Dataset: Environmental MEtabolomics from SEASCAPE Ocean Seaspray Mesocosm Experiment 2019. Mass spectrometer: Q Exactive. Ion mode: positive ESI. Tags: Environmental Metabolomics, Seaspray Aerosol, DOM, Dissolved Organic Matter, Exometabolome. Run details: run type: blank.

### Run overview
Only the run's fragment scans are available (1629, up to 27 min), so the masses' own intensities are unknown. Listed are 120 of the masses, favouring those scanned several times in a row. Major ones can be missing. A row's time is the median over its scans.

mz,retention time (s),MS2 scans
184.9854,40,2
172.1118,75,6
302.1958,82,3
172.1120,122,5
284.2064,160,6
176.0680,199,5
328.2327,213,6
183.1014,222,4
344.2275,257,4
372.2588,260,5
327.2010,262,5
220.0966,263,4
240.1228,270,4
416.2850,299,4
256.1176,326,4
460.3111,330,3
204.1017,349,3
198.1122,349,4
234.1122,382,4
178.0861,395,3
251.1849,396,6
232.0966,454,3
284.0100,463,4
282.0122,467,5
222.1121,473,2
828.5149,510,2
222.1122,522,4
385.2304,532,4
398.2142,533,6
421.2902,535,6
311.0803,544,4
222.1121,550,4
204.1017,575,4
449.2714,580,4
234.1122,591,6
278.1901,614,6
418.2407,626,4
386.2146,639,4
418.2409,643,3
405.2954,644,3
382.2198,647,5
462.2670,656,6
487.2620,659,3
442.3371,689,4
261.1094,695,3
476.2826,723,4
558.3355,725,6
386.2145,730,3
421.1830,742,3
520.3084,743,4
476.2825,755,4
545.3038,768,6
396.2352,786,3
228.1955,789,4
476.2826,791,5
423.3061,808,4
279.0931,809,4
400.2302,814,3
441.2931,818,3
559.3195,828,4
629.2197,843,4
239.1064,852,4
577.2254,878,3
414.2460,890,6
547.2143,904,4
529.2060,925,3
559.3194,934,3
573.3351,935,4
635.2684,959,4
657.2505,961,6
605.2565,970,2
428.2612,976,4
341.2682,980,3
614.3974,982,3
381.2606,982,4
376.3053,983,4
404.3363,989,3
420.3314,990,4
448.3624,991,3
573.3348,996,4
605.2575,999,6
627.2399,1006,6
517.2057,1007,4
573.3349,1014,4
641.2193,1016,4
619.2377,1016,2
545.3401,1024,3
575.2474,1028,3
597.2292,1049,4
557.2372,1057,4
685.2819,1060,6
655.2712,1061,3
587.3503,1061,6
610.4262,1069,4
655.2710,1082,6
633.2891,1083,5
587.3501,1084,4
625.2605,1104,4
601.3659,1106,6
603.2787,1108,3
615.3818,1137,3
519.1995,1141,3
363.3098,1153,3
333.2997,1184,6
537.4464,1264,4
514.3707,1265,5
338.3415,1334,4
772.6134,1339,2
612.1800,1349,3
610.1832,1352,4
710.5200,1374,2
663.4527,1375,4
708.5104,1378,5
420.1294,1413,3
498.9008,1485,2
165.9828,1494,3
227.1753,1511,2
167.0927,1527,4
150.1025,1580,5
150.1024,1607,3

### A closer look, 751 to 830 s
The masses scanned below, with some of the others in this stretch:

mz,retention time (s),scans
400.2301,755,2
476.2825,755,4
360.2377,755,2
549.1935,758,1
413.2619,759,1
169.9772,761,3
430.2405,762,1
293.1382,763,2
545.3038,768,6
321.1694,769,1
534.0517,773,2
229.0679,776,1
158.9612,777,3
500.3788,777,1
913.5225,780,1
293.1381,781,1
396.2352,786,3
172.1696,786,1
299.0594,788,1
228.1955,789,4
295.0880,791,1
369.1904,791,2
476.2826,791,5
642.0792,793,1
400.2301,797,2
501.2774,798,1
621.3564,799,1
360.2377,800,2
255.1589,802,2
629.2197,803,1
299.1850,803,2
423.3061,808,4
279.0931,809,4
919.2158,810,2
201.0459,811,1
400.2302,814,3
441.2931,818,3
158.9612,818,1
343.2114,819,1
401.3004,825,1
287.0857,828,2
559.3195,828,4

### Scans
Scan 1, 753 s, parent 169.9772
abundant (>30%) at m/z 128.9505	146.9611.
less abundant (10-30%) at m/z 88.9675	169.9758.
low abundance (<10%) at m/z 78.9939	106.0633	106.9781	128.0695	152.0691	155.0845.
Reads as inorganic or metal-containing ion.

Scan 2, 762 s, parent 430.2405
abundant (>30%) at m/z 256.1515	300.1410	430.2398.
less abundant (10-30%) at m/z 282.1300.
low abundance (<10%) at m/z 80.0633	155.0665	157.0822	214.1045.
Formula candidates: C19H37NNaO8+, score 0.53. The first would be C19H37NO8 as [M+Na]+. Assuming C19H37NNaO8+: assigned product ions: 300.1410 C12H23NNaO6+, 282.1300 C12H21NNaO5+, 256.1515 C11H23NNaO4+, 214.1045 C8H17NNaO4+, 157.0822 C6H14NaO3+. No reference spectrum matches.

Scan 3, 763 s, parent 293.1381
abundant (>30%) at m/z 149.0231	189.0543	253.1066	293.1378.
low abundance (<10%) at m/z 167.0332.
Best ion formula, uncertain: C16H21O5+.
Peak assignments: 149.0231: C8H5O3+; 167.0332: C8H7O4+; 189.0543: C11H9O3+; 253.1066: C13H17O5+ loss of C3H4; 293.1378: precursor

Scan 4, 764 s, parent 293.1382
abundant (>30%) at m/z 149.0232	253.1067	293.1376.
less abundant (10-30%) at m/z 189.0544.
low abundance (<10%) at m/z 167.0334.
Best ion formula, uncertain: C16H21O5+.
Peak assignments: 149.0232: C8H5O3+; 167.0334: C8H7O4+; 189.0544: C11H9O3+; 253.1067: C13H17O5+ loss of C3H4; 293.1376: precursor

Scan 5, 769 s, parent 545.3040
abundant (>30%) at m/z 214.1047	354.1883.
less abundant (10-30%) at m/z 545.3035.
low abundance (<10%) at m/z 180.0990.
Formula candidates: C24H46N2NaO10+, score 0.54. The first would be C24H46N2O10 as [M+Na]+. Assuming C24H46N2NaO10+: assigned ions: 354.1883 C16H29NNaO6+, 214.1047 C8H17NNaO4+, 180.0990 C8H15NNaO2+. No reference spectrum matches.

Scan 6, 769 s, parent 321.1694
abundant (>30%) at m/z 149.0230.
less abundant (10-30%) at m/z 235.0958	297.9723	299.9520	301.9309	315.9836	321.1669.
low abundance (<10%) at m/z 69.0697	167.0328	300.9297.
Ion C18H25O5+, likely [M+H]+ of C18H24O5; structure open. A better scan would help confirm this.
Peak assignments: 69.0697: C5H9+; 149.0230: C8H5O3+; 167.0328: C8H7O4+; 235.0958: C13H15O4+ loss of C5H10O; 321.1669: precursor

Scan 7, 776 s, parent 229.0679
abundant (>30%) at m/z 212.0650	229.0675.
Ion C14H13OS+, likely [M+H]+ of C14H12OS; structure open.
Candidates for C14H12OS [M+H]+, with the chance of each: 2,8-dimethyldibenzothiophene 5-oxide, Cc1ccc2c(c1)-c1cc(C)ccc1S2=O (17%); 2-methyl-9H-thioxanthene 10-oxide, Cc1ccc2c(c1)Cc1ccccc1S2=O (5%); 2-methylsulfinyl-9H-fluorene, CS(=O)c1ccc2c(c1)Cc1ccccc1-2 (3%); 3,7-dimethyldibenzothiophene 5-oxide, Cc1ccc2c(c1)S(=O)c1cc(C)ccc1-2 (3%); something else (72%)
Peak assignments: 212.0650: C14H12S+•; 229.0675: precursor

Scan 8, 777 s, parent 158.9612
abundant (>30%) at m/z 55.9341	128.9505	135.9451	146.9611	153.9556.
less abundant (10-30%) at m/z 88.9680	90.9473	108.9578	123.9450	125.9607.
Reads as inorganic or metal-containing ion.

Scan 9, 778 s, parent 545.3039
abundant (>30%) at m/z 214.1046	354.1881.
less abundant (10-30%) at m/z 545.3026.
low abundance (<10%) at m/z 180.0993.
Formula candidates: C24H46N2NaO10+, score 0.53. The first would be C24H46N2O10 as [M+Na]+. Assuming C24H46N2NaO10+: assigned ions: 354.1881 C16H29NNaO6+, 214.1046 C8H17NNaO4+, 180.0993 C8H15NNaO2+. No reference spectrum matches.

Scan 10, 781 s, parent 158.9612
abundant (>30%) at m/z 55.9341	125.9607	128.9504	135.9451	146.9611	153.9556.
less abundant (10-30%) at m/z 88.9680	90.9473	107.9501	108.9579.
Reads as inorganic or metal-containing ion.

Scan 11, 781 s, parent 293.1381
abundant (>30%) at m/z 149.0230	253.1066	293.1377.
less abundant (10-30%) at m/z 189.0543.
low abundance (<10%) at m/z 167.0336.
Best ion formula, uncertain: C16H21O5+.
Peak assignments: 149.0230: C8H5O3+; 167.0336: C8H7O4+; 189.0543: C11H9O3+; 253.1066: C13H17O5+ loss of C3H4; 293.1377: precursor

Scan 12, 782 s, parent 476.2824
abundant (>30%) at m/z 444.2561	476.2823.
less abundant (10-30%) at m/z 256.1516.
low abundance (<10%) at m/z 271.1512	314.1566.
Mass differences fit CH4O to 444.2561. Formula candidates: C21H43NNaO9+, score 0.44. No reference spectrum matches.

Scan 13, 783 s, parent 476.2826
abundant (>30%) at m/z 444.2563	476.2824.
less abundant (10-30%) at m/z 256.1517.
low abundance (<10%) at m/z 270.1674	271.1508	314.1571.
Mass differences fit CH4O to 444.2563. Formula candidates: C21H43NNaO9+, score 0.41. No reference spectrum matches.

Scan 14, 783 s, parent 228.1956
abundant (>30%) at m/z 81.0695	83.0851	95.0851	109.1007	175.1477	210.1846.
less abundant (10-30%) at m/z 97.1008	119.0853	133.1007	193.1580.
Composition C13H26NO2+; not identified further. Class: Fatty Acyls.
Peak assignments: 81.0695: C6H9+; 83.0851: C6H11+; 95.0851: C7H11+; 97.1008: C7H13+; 109.1007: C8H13+; 119.0853: C9H11+; 133.1007: C10H13+; 175.1477: C13H19+ loss of 2 H2O + NH3; 193.1580: C13H21O+ loss of H2O + NH3; 210.1846: C13H24NO+ loss of H2O

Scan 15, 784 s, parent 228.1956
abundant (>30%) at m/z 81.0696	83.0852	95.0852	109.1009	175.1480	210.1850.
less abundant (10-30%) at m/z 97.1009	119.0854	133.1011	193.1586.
Composition C13H26NO2+; not identified further.
Peak assignments: 81.0696: C6H9+; 83.0852: C6H11+; 95.0852: C7H11+; 97.1009: C7H13+; 109.1009: C8H13+; 119.0854: C9H11+; 133.1011: C10H13+; 175.1480: C13H19+ loss of 2 H2O + NH3; 193.1586: C13H21O+ loss of H2O + NH3; 210.1850: C13H24NO+ loss of H2O

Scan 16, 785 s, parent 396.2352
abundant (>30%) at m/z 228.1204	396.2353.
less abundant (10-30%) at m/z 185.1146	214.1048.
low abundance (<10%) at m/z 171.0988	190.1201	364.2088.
Best ion formula, uncertain: C19H35NNaO6+.
Peak assignments: 171.0988: C7H16NaO3+; 185.1146: C8H18NaO3+; 190.1201: C10H17NNaO+; 214.1048: C8H17NNaO4+; 228.1204: C9H19NNaO4+; 364.2088: C18H31NNaO5+ loss of CH4O; 396.2353: precursor

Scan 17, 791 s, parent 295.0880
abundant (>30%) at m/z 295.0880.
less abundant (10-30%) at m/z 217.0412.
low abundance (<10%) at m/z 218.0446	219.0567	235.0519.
Ion C18H16O2P+, likely [M+H]+ of C18H15O2P; structure open. Class: Benzene and substituted derivatives.
Peak assignments: 217.0412: C12H10O2P+ loss of C6H6; 219.0567: C12H12O2P+ loss of C6H4; 295.0880: precursor

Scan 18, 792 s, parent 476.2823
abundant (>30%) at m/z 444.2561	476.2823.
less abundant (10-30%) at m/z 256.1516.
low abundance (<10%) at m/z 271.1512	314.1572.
Mass differences fit CH4O to 444.2561. Formula candidates: C21H43NNaO9+, score 0.30. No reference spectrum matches.

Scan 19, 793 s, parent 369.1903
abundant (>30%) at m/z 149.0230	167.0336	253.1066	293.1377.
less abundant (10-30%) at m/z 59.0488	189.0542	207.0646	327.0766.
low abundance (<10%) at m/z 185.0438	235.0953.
Best ion formula, uncertain: C19H29O7+.
Peak assignments: 59.0488: C3H7O+; 149.0230: C8H5O3+; 167.0336: C8H7O4+; 185.0438: C8H9O5+; 189.0542: C11H9O3+; 207.0646: C11H11O4+; 235.0953: C13H15O4+; 253.1066: C13H17O5+; 293.1377: C16H21O5+ loss of C3H8O2

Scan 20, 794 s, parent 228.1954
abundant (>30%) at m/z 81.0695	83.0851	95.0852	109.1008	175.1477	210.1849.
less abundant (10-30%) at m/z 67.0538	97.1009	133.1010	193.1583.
Composition C13H26NO2+; not identified further. Class: Fatty Acyls.
Peak assignments: 67.0538: C5H7+; 81.0695: C6H9+; 83.0851: C6H11+; 95.0852: C7H11+; 97.1009: C7H13+; 109.1008: C8H13+; 133.1010: C10H13+; 175.1477: C13H19+ loss of 2 H2O + NH3; 193.1583: C13H21O+ loss of H2O + NH3; 210.1849: C13H24NO+ loss of H2O

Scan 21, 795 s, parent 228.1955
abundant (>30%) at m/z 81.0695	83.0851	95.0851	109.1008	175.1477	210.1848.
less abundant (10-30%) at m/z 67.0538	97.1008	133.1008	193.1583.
Composition C13H26NO2+; not identified further. Class: Fatty Acyls.
Peak assignments: 67.0538: C5H7+; 81.0695: C6H9+; 83.0851: C6H11+; 95.0851: C7H11+; 97.1008: C7H13+; 109.1008: C8H13+; 133.1008: C10H13+; 175.1477: C13H19+ loss of 2 H2O + NH3; 193.1583: C13H21O+ loss of H2O + NH3; 210.1848: C13H24NO+ loss of H2O

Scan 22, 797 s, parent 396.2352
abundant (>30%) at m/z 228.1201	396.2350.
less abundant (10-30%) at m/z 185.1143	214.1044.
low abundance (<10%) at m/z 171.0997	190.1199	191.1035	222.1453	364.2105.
Best ion formula, uncertain: C19H35NNaO6+.
Peak assignments: 171.0997: C7H16NaO3+; 185.1143: C8H18NaO3+; 190.1199: C10H17NNaO+; 191.1035: C10H16NaO2+; 214.1044: C8H17NNaO4+; 222.1453: C11H21NNaO2+; 228.1201: C9H19NNaO4+; 396.2350: precursor

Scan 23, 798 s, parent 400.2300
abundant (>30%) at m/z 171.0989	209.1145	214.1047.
Formula candidates: C18H35NNaO7+, score 0.70. The first would be C18H35NO7 as [M+Na]+. Assuming C18H35NNaO7+: fragments: 214.1047 C8H17NNaO4+, 209.1145 C10H18NaO3+, 171.0989 C7H16NaO3+. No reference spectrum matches.

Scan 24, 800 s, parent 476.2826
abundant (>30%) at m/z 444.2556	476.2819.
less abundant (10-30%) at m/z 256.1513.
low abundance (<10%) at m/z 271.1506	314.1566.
Mass differences fit CH4O to 444.2556. Formula candidates: C21H43NNaO9+, score 0.49. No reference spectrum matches.

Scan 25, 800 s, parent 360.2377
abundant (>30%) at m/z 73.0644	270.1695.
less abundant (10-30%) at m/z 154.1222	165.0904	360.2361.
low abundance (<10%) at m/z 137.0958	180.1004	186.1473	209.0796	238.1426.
Ion C18H34NO6+, likely [M+H]+ of C18H33NO6; structure open. Class: Carboxylic acids and derivatives.
Peak assignments: 73.0644: C4H9O+; 137.0958: C9H13O+; 154.1222: C9H16NO+; 165.0904: C10H13O2+; 270.1695: C14H24NO4+ loss of C4H10O2; 360.2361: precursor

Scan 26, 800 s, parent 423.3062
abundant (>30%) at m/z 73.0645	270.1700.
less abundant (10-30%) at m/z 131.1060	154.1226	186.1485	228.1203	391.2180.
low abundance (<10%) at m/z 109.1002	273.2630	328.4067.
Small ions: 154.1226 C9H16NO+, 131.1060 C7H15O2+, 73.0645 C4H9O+. Formula candidates: C20H43N2O7+, score 0.11. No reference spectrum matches.

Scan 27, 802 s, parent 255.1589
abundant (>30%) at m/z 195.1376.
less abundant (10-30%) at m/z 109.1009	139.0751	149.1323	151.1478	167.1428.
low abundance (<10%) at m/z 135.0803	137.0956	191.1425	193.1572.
Ion C14H23O4+, likely [M+H]+ of C14H22O4; structure open.
Peak assignments: 109.1009: C8H13+; 135.0803: C9H11O+; 137.0956: C9H13O+; 139.0751: C8H11O2+; 149.1323: C11H17+; 151.1478: C11H19+; 167.1428: C11H19O+ loss of C3H4O3; 191.1425: C13H19O+ loss of CH2O2 + H2O; 195.1376: C12H19O2+ loss of C2H4O2

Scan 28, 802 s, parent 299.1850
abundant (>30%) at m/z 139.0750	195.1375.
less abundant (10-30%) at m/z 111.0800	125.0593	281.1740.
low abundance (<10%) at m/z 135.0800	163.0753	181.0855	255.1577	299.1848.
Composition C16H27O5+; not identified further.
Peak assignments: 111.0800: C7H11O+; 125.0593: C7H9O2+; 135.0800: C9H11O+; 139.0750: C8H11O2+; 163.0753: C10H11O2+; 181.0855: C10H13O3+; 195.1375: C12H19O2+; 255.1577: C14H23O4+ loss of C2H4O; 281.1740: C16H25O4+ loss of H2O; 299.1848: precursor

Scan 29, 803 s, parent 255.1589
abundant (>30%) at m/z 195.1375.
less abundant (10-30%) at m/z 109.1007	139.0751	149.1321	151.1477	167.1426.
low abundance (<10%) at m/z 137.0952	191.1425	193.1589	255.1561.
Ion C14H23O4+, likely [M+H]+ of C14H22O4; structure open.
Peak assignments: 109.1007: C8H13+; 137.0952: C9H13O+; 139.0751: C8H11O2+; 149.1321: C11H17+; 151.1477: C11H19+; 167.1426: C11H19O+ loss of C3H4O3; 191.1425: C13H19O+ loss of CH2O2 + H2O; 193.1589: C13H21O+ loss of CH2O3; 195.1375: C12H19O2+ loss of C2H4O2; 255.1561: precursor

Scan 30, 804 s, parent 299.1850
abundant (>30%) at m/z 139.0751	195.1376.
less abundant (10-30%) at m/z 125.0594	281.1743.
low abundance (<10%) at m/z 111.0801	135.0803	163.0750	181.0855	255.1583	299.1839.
Composition C16H27O5+; not identified further.
Peak assignments: 111.0801: C7H11O+; 125.0594: C7H9O2+; 135.0803: C9H11O+; 139.0751: C8H11O2+; 163.0750: C10H11O2+; 181.0855: C10H13O3+; 195.1376: C12H19O2+; 255.1583: C14H23O4+ loss of C2H4O; 281.1743: C16H25O4+ loss of H2O; 299.1839: precursor

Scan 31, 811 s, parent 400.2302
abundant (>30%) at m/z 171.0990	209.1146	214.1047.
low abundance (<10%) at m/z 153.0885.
Formula candidates: C18H35NNaO7+, score 0.56. The first would be C18H35NO7 as [M+Na]+. Assuming C18H35NNaO7+: fragments: 214.1047 C8H17NNaO4+, 209.1146 C10H18NaO3+, 171.0990 C7H16NaO3+, 153.0885 C7H14NaO2+. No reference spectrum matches.

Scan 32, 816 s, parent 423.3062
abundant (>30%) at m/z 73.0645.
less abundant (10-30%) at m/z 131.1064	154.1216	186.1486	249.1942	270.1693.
Small ions: 131.1064 C7H15O2+, 73.0645 C4H9O+. Formula: undetermined. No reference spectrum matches.

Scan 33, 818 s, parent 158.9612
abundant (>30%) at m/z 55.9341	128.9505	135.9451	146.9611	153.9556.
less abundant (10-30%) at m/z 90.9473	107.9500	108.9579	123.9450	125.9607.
Reads as inorganic or metal-containing ion.

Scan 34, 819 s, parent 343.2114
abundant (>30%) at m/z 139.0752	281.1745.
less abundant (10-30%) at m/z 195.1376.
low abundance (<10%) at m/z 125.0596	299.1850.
Best ion formula, uncertain: C18H31O6+.
Peak assignments: 125.0596: C7H9O2+; 139.0752: C8H11O2+; 195.1376: C12H19O2+; 281.1745: C16H25O4+ loss of C2H6O2; 299.1850: C16H27O5+ loss of C2H4O

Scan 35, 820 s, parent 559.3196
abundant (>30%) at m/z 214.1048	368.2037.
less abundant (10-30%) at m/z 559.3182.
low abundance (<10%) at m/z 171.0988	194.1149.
Formula candidates: C25H48N2NaO10+, score 0.14. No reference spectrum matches.

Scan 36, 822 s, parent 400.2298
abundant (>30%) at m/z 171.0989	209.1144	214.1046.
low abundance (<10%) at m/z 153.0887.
Formula candidates: C18H35NNaO7+, score 0.46. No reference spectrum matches.

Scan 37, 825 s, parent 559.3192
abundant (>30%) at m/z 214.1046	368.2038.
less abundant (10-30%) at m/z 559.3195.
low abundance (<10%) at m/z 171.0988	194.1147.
Formula: undetermined. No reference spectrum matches.

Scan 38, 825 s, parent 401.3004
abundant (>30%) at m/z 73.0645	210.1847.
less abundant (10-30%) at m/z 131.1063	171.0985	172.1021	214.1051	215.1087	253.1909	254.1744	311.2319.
Small ions: 131.1063 C7H15O2+, 73.0645 C4H9O+. Formula candidates: C21H41N2O5+, score 0.49. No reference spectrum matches.

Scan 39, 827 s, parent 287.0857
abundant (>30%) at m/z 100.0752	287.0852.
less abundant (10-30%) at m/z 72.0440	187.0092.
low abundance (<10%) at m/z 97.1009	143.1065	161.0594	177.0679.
Small ions: 100.0752 C5H10NO+, 72.0440 C3H6NO+. Formula: undetermined. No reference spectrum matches.

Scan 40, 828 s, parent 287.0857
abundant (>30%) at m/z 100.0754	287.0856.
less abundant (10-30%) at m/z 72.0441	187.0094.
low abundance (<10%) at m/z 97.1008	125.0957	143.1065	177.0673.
Small ions: 100.0754 C5H10NO+, 72.0441 C3H6NO+. Formula: undetermined. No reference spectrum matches.

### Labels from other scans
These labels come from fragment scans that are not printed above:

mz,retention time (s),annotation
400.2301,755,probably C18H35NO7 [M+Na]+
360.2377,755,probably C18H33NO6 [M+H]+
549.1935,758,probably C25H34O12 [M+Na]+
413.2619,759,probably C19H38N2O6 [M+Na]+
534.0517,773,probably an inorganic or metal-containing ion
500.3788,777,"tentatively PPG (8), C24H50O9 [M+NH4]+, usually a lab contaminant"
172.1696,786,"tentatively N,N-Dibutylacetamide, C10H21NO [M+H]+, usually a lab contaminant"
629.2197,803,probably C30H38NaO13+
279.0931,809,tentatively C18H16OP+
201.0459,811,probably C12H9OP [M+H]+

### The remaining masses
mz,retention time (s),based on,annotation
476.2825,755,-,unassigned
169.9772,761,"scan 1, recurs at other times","probably an inorganic or metal-containing ion (perhaps background, or a peak's tail)"
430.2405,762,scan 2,unassigned
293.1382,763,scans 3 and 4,tentatively C16H21O5+
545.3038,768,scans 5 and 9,unassigned
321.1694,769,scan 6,probably C18H24O5 [M+H]+
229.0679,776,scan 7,probably C14H12OS [M+H]+
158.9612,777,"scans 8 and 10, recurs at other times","probably an inorganic or metal-containing ion (perhaps background, or a peak's tail)"
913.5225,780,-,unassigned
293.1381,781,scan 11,tentatively C16H21O5+
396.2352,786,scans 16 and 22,tentatively C19H35NNaO6+
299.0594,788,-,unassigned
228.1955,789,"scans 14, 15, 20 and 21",C13H26NO2+
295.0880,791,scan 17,probably C18H15O2P [M+H]+
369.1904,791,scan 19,tentatively C19H29O7+
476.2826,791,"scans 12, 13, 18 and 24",unassigned
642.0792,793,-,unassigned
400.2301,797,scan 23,unassigned
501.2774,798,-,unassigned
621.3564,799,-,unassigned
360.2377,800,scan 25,probably C18H33NO6 [M+H]+
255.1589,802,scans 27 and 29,probably C14H22O4 [M+H]+
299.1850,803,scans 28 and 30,C16H27O5+
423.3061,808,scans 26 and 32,unassigned
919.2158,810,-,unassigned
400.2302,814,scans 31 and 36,unassigned
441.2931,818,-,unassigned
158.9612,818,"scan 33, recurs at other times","probably an inorganic or metal-containing ion (perhaps background, or a peak's tail)"
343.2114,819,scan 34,tentatively C18H31O6+
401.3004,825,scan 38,unassigned
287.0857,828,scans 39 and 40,unassigned
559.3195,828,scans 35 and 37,unassigned